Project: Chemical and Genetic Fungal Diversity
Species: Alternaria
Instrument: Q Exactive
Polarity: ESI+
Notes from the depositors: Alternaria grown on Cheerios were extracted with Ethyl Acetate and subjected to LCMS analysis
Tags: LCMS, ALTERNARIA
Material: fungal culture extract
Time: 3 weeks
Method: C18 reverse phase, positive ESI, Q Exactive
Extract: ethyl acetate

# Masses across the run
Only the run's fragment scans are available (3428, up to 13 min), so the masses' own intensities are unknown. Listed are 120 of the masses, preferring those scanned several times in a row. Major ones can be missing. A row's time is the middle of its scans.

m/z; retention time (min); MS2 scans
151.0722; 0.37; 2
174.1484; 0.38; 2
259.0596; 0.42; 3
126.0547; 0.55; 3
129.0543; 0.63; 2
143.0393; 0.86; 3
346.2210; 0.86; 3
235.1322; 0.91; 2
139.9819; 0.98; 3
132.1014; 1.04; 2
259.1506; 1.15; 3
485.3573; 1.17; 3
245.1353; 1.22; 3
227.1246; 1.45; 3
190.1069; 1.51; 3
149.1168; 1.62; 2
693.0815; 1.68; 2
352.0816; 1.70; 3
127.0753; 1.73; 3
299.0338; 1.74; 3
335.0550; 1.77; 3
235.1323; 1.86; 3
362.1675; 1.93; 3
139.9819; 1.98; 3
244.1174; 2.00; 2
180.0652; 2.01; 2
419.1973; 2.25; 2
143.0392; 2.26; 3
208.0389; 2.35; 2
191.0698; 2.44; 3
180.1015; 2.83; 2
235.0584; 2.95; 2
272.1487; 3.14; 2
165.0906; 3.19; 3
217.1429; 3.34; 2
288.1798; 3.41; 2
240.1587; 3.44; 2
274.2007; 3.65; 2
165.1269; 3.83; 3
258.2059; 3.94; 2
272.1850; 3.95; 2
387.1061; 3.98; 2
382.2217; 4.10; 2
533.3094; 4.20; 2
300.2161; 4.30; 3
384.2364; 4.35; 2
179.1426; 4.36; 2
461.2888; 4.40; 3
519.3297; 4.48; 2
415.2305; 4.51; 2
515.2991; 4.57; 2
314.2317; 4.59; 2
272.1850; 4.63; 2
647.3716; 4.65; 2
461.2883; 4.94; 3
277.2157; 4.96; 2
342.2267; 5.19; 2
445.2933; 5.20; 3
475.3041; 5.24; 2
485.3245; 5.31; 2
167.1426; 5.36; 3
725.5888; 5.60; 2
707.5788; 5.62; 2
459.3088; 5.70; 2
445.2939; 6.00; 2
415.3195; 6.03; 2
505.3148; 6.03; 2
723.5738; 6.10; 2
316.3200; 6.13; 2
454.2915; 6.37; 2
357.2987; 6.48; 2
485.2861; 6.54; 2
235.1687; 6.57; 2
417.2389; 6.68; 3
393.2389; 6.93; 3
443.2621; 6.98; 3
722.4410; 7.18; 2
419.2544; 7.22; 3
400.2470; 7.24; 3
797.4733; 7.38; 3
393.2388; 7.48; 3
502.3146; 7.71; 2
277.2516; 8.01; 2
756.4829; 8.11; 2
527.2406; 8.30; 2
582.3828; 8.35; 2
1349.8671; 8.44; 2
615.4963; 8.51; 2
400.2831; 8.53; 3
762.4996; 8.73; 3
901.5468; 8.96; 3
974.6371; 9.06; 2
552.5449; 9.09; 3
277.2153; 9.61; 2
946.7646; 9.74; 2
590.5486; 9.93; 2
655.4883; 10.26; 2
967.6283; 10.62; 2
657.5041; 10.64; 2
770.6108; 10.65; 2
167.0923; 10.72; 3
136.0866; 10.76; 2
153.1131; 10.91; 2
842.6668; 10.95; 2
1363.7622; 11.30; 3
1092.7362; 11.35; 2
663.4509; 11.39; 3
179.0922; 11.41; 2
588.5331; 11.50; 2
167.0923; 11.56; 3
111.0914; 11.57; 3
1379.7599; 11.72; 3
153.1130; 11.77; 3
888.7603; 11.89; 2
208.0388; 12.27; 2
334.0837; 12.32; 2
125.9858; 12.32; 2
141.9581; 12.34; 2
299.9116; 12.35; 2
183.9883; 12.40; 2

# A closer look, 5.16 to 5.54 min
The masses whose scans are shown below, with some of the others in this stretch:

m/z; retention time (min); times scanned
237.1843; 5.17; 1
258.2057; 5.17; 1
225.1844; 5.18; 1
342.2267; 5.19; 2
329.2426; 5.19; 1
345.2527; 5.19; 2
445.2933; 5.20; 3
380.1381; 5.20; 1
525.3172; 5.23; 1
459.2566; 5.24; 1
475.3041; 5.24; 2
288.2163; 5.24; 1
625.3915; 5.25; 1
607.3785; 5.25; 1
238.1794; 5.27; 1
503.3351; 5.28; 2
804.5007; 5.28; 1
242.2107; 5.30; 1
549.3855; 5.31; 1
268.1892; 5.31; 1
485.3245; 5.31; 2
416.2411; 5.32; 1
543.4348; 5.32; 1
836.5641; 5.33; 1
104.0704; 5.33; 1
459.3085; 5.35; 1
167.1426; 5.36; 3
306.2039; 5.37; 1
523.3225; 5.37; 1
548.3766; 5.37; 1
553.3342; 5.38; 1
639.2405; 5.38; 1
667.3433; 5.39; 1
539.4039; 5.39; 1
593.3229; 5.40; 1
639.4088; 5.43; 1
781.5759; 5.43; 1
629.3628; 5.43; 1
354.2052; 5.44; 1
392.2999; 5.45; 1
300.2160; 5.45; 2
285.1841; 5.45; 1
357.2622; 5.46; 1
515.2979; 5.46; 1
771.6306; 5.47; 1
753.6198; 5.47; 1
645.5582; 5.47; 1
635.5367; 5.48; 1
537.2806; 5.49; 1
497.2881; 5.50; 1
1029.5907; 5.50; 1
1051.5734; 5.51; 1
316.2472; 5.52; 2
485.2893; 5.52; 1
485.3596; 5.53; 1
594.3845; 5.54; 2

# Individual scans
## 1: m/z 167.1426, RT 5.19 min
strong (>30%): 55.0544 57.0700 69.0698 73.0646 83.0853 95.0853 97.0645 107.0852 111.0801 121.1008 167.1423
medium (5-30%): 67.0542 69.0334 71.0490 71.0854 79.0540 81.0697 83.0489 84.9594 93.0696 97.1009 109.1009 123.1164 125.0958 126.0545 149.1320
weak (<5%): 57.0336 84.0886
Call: Composition C11H19O+; not identified further. May be an in-source fragment.
Peak formulas, by exact mass:
- 167.1423 = C11H19O+ precursor
- 149.1320 = C11H17+ (loss of H2O)
- 125.0958 = C8H13O+ (loss of C3H6)
- 111.0801 = C7H11O+ (loss of C4H8)
- 109.1009 = C8H13+ (loss of C3H6O)
- 107.0852 = C8H11+ (loss of C3H8O)
- 97.1009 = C7H13+ (loss of C4H6O)
- 97.0645 = C6H9O+ (loss of C5H10)
- 95.0853 = C7H11+ (loss of C4H8O)
- 93.0696 = C7H9+ (loss of C4H10O)
- 83.0853 = C6H11+ (loss of C5H8O)
- 83.0489 = C5H7O+ (loss of C6H12)
- 81.0697 = C6H9+ (loss of C5H10O)
- 79.0540 = C6H7+ (loss of C5H12O)
- 73.0646 = C4H9O+ (loss of C7H10)
- 71.0854 = C5H11+ (loss of C6H8O)
- 71.0490 = C4H7O+ (loss of C7H12)
- 69.0698 = C5H9+ (loss of C6H10O)
- 69.0334 = C4H5O+ (loss of C7H14)
- 67.0542 = C5H7+
- 57.0700 = C4H9+
- 55.0544 = C4H7+

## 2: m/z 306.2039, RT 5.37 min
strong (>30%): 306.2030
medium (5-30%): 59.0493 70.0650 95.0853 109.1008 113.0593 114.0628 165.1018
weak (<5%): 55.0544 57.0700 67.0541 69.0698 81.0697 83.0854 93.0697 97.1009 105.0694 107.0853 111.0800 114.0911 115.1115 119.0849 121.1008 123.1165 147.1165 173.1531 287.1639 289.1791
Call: Best ion formula, uncertain: C16H29NNaO3+. Another ion of the same compound would help confirm this.
Peak formulas, by exact mass:
- 306.2030 = C16H29NNaO3+ precursor
- 173.1531 = C10H21O2+
- 147.1165 = C11H15+
- 119.0849 = C9H11+
- 115.1115 = C7H15O+
- 114.0911 = C6H12NO+
- 113.0593 = C6H9O2+
- 111.0800 = C7H11O+
- 109.1008 = C8H13+
- 107.0853 = C8H11+
- 105.0694 = C8H9+
- 97.1009 = C7H13+
- 95.0853 = C7H11+
- 93.0697 = C7H9+
- 83.0854 = C6H11+
- 81.0697 = C6H9+
- 70.0650 = C4H8N+
- 69.0698 = C5H9+
- 67.0541 = C5H7+
- 59.0493 = C3H7O+
- 57.0700 = C4H9+
- 55.0544 = C4H7+

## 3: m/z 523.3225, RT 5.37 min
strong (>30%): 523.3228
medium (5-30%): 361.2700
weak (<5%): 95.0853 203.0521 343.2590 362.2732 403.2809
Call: Composition C27H48NaO8+; not identified further.
Peak formulas, by exact mass:
- 523.3228 = C27H48NaO8+ precursor
- 403.2809 = C23H40NaO4+
- 361.2700 = C21H38NaO3+
- 343.2590 = C21H36NaO2+
- 203.0521 = C6H12NaO6+
- 95.0853 = C7H11+

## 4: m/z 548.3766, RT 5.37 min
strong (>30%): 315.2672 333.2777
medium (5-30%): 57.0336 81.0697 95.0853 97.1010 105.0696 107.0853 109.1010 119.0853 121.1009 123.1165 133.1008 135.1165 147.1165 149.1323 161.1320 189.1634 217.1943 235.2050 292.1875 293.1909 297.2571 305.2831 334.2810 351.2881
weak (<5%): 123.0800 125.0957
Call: Ion C28H54NO9+, likely [M+NH4]+ of C28H50O9; structure open. Much of the strong signal is not assigned to this ion.

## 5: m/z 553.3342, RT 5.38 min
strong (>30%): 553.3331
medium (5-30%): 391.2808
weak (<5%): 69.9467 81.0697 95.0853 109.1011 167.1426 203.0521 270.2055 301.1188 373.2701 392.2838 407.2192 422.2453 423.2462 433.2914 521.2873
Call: Ion C28H50NaO9+, likely [M+Na]+ of C28H50O9; structure open. Another ion of the same compound would help confirm this.
Peak formulas, by exact mass:
- 553.3331 = C28H50NaO9+ precursor
- 433.2914 = C24H42NaO5+
- 391.2808 = C22H40NaO4+
- 373.2701 = C22H38NaO3+
- 203.0521 = C6H12NaO6+
- 167.1426 = C11H19O+
- 109.1011 = C8H13+
- 95.0853 = C7H11+
- 81.0697 = C6H9+

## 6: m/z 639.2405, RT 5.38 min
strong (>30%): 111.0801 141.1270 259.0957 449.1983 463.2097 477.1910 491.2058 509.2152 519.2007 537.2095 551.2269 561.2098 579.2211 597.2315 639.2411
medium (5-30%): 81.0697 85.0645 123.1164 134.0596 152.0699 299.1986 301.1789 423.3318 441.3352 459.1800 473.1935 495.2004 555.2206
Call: [M+H]+ of C34H38O12; a weak lead is CC(=O)OC1(C)C(=O)C2=COC3(C=C2C(=C2C(=O)C(C)(OC(C)=O)C(=O)C4=COC5(CCCC(C)O5)CC42)C1=O)CCCC(C)O3 or something close to it.
Peak formulas, by exact mass:
- 639.2411 = C34H39O12+ precursor
- 597.2315 = C32H37O11+ (loss of C2H2O)
- 579.2211 = C32H35O10+ (loss of C2H4O2)
- 561.2098 = C32H33O9+ (loss of C2H6O3)
- 555.2206 = C30H35O10+ (loss of C4H4O2)
- 551.2269 = C31H35O9+ (loss of C3H4O3)
- 537.2095 = C30H33O9+
- 519.2007 = C30H31O8+
- 509.2152 = C29H33O8+
- 495.2004 = C28H31O8+
- 491.2058 = C29H31O7+
- 477.1910 = C28H29O7+
- 473.1935 = C29H29O6+
- 463.2097 = C28H31O6+
- 459.1800 = C28H27O6+
- 301.1789 = C19H25O3+
- 259.0957 = C15H15O4+
- 141.1270 = C9H17O+
- 111.0801 = C7H11O+
- 85.0645 = C5H9O+
- 81.0697 = C6H9+
Chance of each structure for C34H38O12 [M+H]+:
- CC(=O)OC1(C)C(=O)C2=COC3(C=C2C(=C2C(=O)C(C)(OC(C)=O)C(=O)C4=COC5(CCCC(C)O5)CC42)C1=O)CCCC(C)O3: 0.34
- Cochliodone H, CC(=O)OC1(C)C(=O)C2=COC(CCCC(C)O)=CC2=C(C2=C3CC4(CCCC(C)O4)OC=C3C(=O)C(C)(OC(C)=O)C2=O)C1=O: 0.05
- Cochliodone E, CC(=O)OC1(C)C(=O)C2=COC(CCCC(C)O)=CC2=C(C2=C3C=C(CCCC(C)O)OC=C3C(=O)C(C)(OC(C)=O)C2=O)C1=O: 0.03
- none of these: 0.58

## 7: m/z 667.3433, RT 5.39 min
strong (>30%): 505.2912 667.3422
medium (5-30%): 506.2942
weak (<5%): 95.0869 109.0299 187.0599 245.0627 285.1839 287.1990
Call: Composition C36H52NaO10+; not identified further. This scan alone may not settle the call.
Peak formulas, by exact mass:
- 667.3422 = C36H52NaO10+ precursor
- 505.2912 = C30H42NaO5+
- 187.0599 = C8H11O5+

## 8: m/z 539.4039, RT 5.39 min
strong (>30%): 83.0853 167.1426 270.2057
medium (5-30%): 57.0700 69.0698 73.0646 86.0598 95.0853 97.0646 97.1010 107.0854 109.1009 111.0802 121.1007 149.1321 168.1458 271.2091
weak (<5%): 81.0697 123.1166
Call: Composition C30H55N2O6+; not identified further.
Peak formulas, by exact mass:
- 270.2057 = C15H28NO3+
- 167.1426 = C11H19O+
- 149.1321 = C11H17+
- 111.0802 = C7H11O+
- 109.1009 = C8H13+
- 107.0854 = C8H11+
- 97.1010 = C7H13+
- 97.0646 = C6H9O+
- 95.0853 = C7H11+
- 86.0598 = C4H8NO+
- 83.0853 = C6H11+
- 73.0646 = C4H9O+
- 69.0698 = C5H9+
- 57.0700 = C4H9+

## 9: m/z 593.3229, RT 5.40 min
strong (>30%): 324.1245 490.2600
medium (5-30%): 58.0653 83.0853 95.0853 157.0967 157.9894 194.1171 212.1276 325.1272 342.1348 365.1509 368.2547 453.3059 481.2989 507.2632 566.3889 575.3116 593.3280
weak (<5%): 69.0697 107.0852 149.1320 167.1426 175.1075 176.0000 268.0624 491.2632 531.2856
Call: Precursor loses H2O to 575.3116. Low-mass fragments fit 157.0967 C7H13N2O2+, 95.0853 C7H11+, 83.0853 C6H11+, 58.0653 C3H8N+.

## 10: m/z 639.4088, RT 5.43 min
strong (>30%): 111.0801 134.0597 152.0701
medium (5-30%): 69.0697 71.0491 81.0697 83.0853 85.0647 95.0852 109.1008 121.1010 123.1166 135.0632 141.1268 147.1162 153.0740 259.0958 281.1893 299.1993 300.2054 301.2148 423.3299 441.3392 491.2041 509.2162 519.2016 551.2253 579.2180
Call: Low-mass fragments fit 152.0701 C8H10NO2+, 147.1162 C11H15+, 141.1268 C9H17O+, 111.0801 C7H11O+, 109.1008 C8H13+, 95.0852 C7H11+, 85.0647 C5H9O+, 83.0853 C6H11+, 81.0697 C6H9+, 71.0491 C4H7O+, 69.0697 C5H9+.

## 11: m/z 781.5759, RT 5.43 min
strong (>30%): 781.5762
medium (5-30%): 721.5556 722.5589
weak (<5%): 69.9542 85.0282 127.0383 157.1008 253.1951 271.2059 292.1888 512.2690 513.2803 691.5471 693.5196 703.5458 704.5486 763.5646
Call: Precursor loses C2H4O2 to 721.5556. Low-mass fragments fit 85.0282 C4H5O2+.

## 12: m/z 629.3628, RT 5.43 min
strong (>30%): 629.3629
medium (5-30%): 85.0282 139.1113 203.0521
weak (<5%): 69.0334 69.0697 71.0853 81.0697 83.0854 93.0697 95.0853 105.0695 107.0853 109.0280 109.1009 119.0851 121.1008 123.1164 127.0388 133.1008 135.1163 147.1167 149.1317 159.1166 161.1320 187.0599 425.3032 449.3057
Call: Low-mass fragments fit 161.1320 C12H17+, 159.1166 C12H15+, 149.1317 C11H17+, 147.1167 C11H15+, 139.1113 C9H15O+, 135.1163 C10H15+, 133.1008 C10H13+, 127.0388 C6H7O3+, 119.0851 C9H11+, 109.1009 C8H13+, 109.0280 C6H5O2+, 107.0853 C8H11+, 105.0695 C8H9+, 95.0853 C7H11+, 93.0697 C7H9+, 85.0282 C4H5O2+, 83.0854 C6H11+, 81.0697 C6H9+, 71.0853 C5H11+, 69.0697 C5H9+, 69.0334 C4H5O+.

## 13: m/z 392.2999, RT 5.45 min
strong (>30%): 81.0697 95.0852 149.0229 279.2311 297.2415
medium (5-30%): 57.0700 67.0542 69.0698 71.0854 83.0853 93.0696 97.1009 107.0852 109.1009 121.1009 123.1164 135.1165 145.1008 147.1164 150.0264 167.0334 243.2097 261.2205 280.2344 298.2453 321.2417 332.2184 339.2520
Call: Ion C20H42NO6+, likely [M+NH4]+ of C20H38O6; structure open. This scan alone may not settle the call.
Peak formulas, by exact mass:
- 339.2520 = C20H35O4+ (loss of 2 H2O + NH3)
- 321.2417 = C20H33O3+
- 297.2415 = C18H33O3+
- 279.2311 = C18H31O2+
- 261.2205 = C18H29O+
- 243.2097 = C18H27+
- 147.1164 = C11H15+
- 145.1008 = C11H13+
- 135.1165 = C10H15+
- 109.1009 = C8H13+
- 107.0852 = C8H11+
- 97.1009 = C7H13+
- 95.0852 = C7H11+
- 93.0696 = C7H9+
- 83.0853 = C6H11+
- 81.0697 = C6H9+
- 71.0854 = C5H11+
- 69.0698 = C5H9+
- 67.0542 = C5H7+
- 57.0700 = C4H9+

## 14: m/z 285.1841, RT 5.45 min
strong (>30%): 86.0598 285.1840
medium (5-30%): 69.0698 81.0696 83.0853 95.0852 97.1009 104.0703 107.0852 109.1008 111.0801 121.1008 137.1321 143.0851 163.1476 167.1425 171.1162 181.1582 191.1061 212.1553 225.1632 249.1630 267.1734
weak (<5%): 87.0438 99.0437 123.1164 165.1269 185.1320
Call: Best ion formula, uncertain: C19H25O2+.
Peak formulas, by exact mass:
- 285.1840 = C19H25O2+ precursor
- 267.1734 = C19H23O+ (loss of H2O)
- 249.1630 = C19H21+ (loss of 2 H2O)
- 225.1632 = C17H21+ (loss of C2H4O2)
- 212.1553 = C16H20+•
- 191.1061 = C12H15O2+ (loss of C7H10)
- 185.1320 = C14H17+
- 181.1582 = C12H21O+
- 171.1162 = C13H15+
- 167.1425 = C11H19O+
- 165.1269 = C11H17O+
- 163.1476 = C12H19+
- 143.0851 = C11H11+
- 137.1321 = C10H17+
- 111.0801 = C7H11O+
- 109.1008 = C8H13+
- 107.0852 = C8H11+
- 99.0437 = C5H7O2+
- 97.1009 = C7H13+
- 95.0852 = C7H11+
- 87.0438 = C4H7O2+
- 83.0853 = C6H11+
- 81.0696 = C6H9+
- 69.0698 = C5H9+

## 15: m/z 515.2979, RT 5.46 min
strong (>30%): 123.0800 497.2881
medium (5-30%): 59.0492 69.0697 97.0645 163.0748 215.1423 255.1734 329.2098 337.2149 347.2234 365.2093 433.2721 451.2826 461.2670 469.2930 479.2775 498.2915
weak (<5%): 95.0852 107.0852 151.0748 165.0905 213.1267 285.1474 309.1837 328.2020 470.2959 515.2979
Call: [M+H]+ of C30H42O7; a weak lead is Cucurbitacin I, CC(C)(O)C=CC(=O)C(C)(O)C1C(O)CC2(C)C3CC=C4C(C=C(O)C(=O)C4(C)C)C3(C)C(=O)CC12C or something close to it.
Peak formulas, by exact mass:
- 515.2979 = C30H43O7+ precursor
- 497.2881 = C30H41O6+ (loss of H2O)
- 479.2775 = C30H39O5+ (loss of 2 H2O)
- 469.2930 = C29H41O5+ (loss of CH2O2)
- 461.2670 = C30H37O4+ (loss of 3 H2O)
- 451.2826 = C29H39O4+ (loss of CH2O2 + H2O)
- 433.2721 = C29H37O3+
- 365.2093 = C24H29O3+
- 337.2149 = C23H29O2+
- 329.2098 = C21H29O3+
- 309.1837 = C21H25O2+
- 285.1474 = C18H21O3+
- 255.1734 = C18H23O+
- 215.1423 = C15H19O+
- 213.1267 = C15H17O+
- 163.0748 = C10H11O2+
- 151.0748 = C9H11O2+
- 123.0800 = C8H11O+
- 107.0852 = C8H11+
- 97.0645 = C6H9O+
- 95.0852 = C7H11+
- 69.0697 = C5H9+
- 59.0492 = C3H7O+
Chance of each structure for C30H42O7 [M+H]+:
- Cucurbitacin I, CC(C)(O)C=CC(=O)C(C)(O)C1C(O)CC2(C)C3CC=C4C(C=C(O)C(=O)C4(C)C)C3(C)C(=O)CC12C: 0.22
- none of these: 0.78

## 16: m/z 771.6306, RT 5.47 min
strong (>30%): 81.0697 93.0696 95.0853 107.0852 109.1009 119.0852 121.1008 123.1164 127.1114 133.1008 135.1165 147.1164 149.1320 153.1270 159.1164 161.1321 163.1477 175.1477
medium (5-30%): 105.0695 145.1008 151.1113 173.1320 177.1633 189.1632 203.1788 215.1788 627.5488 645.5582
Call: Low-mass fragments fit 173.1320 C13H17+, 163.1477 C12H19+, 161.1321 C12H17+, 159.1164 C12H15+, 153.1270 C10H17O+, 151.1113 C10H15O+, 149.1320 C11H17+, 147.1164 C11H15+, 145.1008 C11H13+, 135.1165 C10H15+, 133.1008 C10H13+, 127.1114 C8H15O+, 119.0852 C9H11+, 109.1009 C8H13+, 107.0852 C8H11+, 105.0695 C8H9+, 95.0853 C7H11+, 93.0696 C7H9+, 81.0697 C6H9+.

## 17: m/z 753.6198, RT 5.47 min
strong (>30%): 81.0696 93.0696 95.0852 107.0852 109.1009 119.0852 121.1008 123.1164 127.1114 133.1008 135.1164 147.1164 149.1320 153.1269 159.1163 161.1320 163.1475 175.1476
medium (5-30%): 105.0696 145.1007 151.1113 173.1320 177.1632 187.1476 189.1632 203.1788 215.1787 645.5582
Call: Low-mass fragments fit 173.1320 C13H17+, 163.1475 C12H19+, 161.1320 C12H17+, 159.1163 C12H15+, 153.1269 C10H17O+, 151.1113 C10H15O+, 149.1320 C11H17+, 147.1164 C11H15+, 145.1007 C11H13+, 135.1164 C10H15+, 133.1008 C10H13+, 127.1114 C8H15O+, 119.0852 C9H11+, 109.1009 C8H13+, 107.0852 C8H11+, 105.0696 C8H9+, 95.0852 C7H11+, 93.0696 C7H9+, 81.0696 C6H9+. Formula candidates: C45H85O8+ 0.39.

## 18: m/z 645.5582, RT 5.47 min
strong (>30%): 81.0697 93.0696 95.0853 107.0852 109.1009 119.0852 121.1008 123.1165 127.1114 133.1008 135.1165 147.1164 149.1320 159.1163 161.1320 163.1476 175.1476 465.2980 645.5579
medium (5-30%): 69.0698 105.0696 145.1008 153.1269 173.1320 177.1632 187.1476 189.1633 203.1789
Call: The ion is best explained as C45H73O2+.
Peak formulas, by exact mass:
- 645.5579 = C45H73O2+ precursor
- 203.1789 = C15H23+
- 189.1633 = C14H21+
- 187.1476 = C14H19+
- 177.1632 = C13H21+
- 175.1476 = C13H19+
- 173.1320 = C13H17+
- 163.1476 = C12H19+
- 161.1320 = C12H17+
- 159.1163 = C12H15+
- 153.1269 = C10H17O+
- 149.1320 = C11H17+
- 147.1164 = C11H15+
- 145.1008 = C11H13+
- 135.1165 = C10H15+
- 133.1008 = C10H13+
- 127.1114 = C8H15O+
- 119.0852 = C9H11+
- 109.1009 = C8H13+
- 107.0852 = C8H11+
- 105.0696 = C8H9+
- 95.0853 = C7H11+
- 93.0696 = C7H9+
- 81.0697 = C6H9+
- 69.0698 = C5H9+

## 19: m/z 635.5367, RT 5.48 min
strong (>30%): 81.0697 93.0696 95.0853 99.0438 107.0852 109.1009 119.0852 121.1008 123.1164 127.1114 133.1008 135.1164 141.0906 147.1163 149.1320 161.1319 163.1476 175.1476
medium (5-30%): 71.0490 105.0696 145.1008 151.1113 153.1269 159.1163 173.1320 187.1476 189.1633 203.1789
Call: Formula candidates: C43H71O3+ 0.76. Top candidate: [M+H]+ of C43H70O3. If C43H71O3+: assigned product ions: 203.1789 C15H23+, 189.1633 C14H21+, 187.1476 C14H19+, 175.1476 C13H19+, 173.1320 C13H17+, 163.1476 C12H19+, 161.1319 C12H17+, 159.1163 C12H15+, 153.1269 C10H17O+, 151.1113 C10H15O+, 149.1320 C11H17+, 147.1163 C11H15+, 145.1008 C11H13+, 141.0906 C8H13O2+, 135.1164 C10H15+, 133.1008 C10H13+, 127.1114 C8H15O+, 119.0852 C9H11+, 109.1009 C8H13+, 107.0852 C8H11+, 105.0696 C8H9+, 99.0438 C5H7O2+, 95.0853 C7H11+, 93.0696 C7H9+, 81.0697 C6H9+, 71.0490 C4H7O+.

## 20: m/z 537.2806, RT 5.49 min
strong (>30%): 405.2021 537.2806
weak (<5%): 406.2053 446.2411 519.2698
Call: Comes out with scan 15, and the two masses fit one molecule, C30H42O7, as [M+H]+ there and [M+Na]+ here. The ion is then C30H42NaO7+.
Peak formulas, by exact mass:
- 537.2806 = C30H42NaO7+ precursor
- 519.2698 = C30H40NaO6+ (loss of H2O)
- 405.2021 = C24H30NaO4+
Chance of each structure for C30H42O7 [M+Na]+:
- Cucurbitacin I, CC(C)(O)C=CC(=O)C(C)(O)C1C(O)CC2(C)C3CC=C4C(C=C(O)C(=O)C4(C)C)C3(C)C(=O)CC12C: 0.22
- none of these: 0.78

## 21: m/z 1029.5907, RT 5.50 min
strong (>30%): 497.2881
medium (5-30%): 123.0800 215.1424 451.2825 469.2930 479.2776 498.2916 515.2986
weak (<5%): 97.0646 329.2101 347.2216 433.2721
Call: Comes out with scan 15, and the two masses fit one molecule, C30H42O7, as [M+H]+ there and [2M+H]+ here. So this ion is probably C60H85O14+.
Peak formulas, by exact mass:
- 515.2986 = C30H43O7+
- 497.2881 = C30H41O6+
- 479.2776 = C30H39O5+
- 469.2930 = C29H41O5+
- 451.2825 = C29H39O4+
- 215.1424 = C15H19O+
- 123.0800 = C8H11O+

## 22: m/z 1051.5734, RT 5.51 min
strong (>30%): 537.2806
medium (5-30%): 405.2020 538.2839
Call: Elutes with scan 15, and together they fit one molecule, C30H42O7, as [M+H]+ there and [2M+Na]+ here. The ion is then C60H84NaO14+.

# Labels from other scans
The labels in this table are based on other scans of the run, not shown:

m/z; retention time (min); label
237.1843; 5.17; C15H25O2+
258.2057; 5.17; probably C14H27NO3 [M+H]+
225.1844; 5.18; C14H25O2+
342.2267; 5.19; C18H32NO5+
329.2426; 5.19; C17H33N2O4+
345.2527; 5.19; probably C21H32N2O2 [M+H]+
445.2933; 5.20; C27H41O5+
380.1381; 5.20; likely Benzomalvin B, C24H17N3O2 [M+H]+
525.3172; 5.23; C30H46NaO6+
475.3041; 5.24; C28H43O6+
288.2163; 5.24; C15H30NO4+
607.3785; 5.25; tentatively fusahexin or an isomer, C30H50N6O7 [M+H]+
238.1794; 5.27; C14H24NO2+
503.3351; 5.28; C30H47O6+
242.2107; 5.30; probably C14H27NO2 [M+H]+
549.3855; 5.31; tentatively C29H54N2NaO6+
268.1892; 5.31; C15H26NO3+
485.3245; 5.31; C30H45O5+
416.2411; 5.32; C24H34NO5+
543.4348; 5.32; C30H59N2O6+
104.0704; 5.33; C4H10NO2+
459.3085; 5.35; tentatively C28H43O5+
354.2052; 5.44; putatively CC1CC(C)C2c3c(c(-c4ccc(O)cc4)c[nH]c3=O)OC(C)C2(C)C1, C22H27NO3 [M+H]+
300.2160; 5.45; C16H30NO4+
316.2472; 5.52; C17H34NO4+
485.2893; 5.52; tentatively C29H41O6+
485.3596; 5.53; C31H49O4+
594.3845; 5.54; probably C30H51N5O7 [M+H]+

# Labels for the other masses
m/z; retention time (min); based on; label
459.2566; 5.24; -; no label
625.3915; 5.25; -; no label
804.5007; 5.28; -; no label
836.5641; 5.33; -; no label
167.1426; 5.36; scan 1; C11H19O+
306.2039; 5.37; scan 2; tentatively C16H29NNaO3+
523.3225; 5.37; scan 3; C27H48NaO8+
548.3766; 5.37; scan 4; probably C28H50O9 [M+NH4]+ (the spectrum may be mixed)
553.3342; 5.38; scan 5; probably C28H50O9 [M+Na]+
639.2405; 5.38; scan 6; tentatively CC(=O)OC1(C)C(=O)C2=COC3(C=C2C(=C2C(=O)C(C)(OC(C)=O)C(=O)C4=COC5(CCCC(C)O5)CC42)C1=O)CCCC(C)O3 or an isomer, C34H38O12 [M+H]+
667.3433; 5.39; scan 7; probably C36H52NaO10+
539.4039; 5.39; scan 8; C30H55N2O6+
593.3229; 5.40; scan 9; no label
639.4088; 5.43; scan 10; no label
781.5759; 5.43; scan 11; no label
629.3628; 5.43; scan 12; no label
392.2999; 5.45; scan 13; probably C20H38O6 [M+NH4]+
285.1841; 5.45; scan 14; tentatively C19H25O2+
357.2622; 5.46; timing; probably [M+H-H2O]+ of the molecule that gives 392.2999 (C20H38O6)
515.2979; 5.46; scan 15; tentatively Cucurbitacin I or an isomer, C30H42O7 [M+H]+
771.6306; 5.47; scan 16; no label
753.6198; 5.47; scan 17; no label
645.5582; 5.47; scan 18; C45H73O2+
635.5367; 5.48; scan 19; no label
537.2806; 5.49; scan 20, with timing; probably [M+Na]+ of the molecule that gives 515.2979 (tentatively Cucurbitacin I or an isomer)
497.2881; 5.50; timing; probably [M+H-H2O]+ of the molecule that gives 515.2979 (tentatively Cucurbitacin I or an isomer)
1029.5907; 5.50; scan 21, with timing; probably [2M+H]+ of the molecule that gives 515.2979 (tentatively Cucurbitacin I or an isomer)
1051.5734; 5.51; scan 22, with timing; probably [2M+Na]+ of the molecule that gives 515.2979 (tentatively Cucurbitacin I or an isomer)

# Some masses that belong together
- At 5.45 min, 2 masses probably come from one molecule, C20H38O6: 392.2999 [M+NH4]+ and 357.2622 [M+H-H2O]+.
- At 5.46 min, 5 masses probably come from one molecule, tentatively Cucurbitacin I or an isomer (C30H42O7): 515.2979 [M+H]+, 537.2806 [M+Na]+, 497.2881 [M+H-H2O]+, 1029.5907 [2M+H]+ and 1051.5734 [2M+Na]+.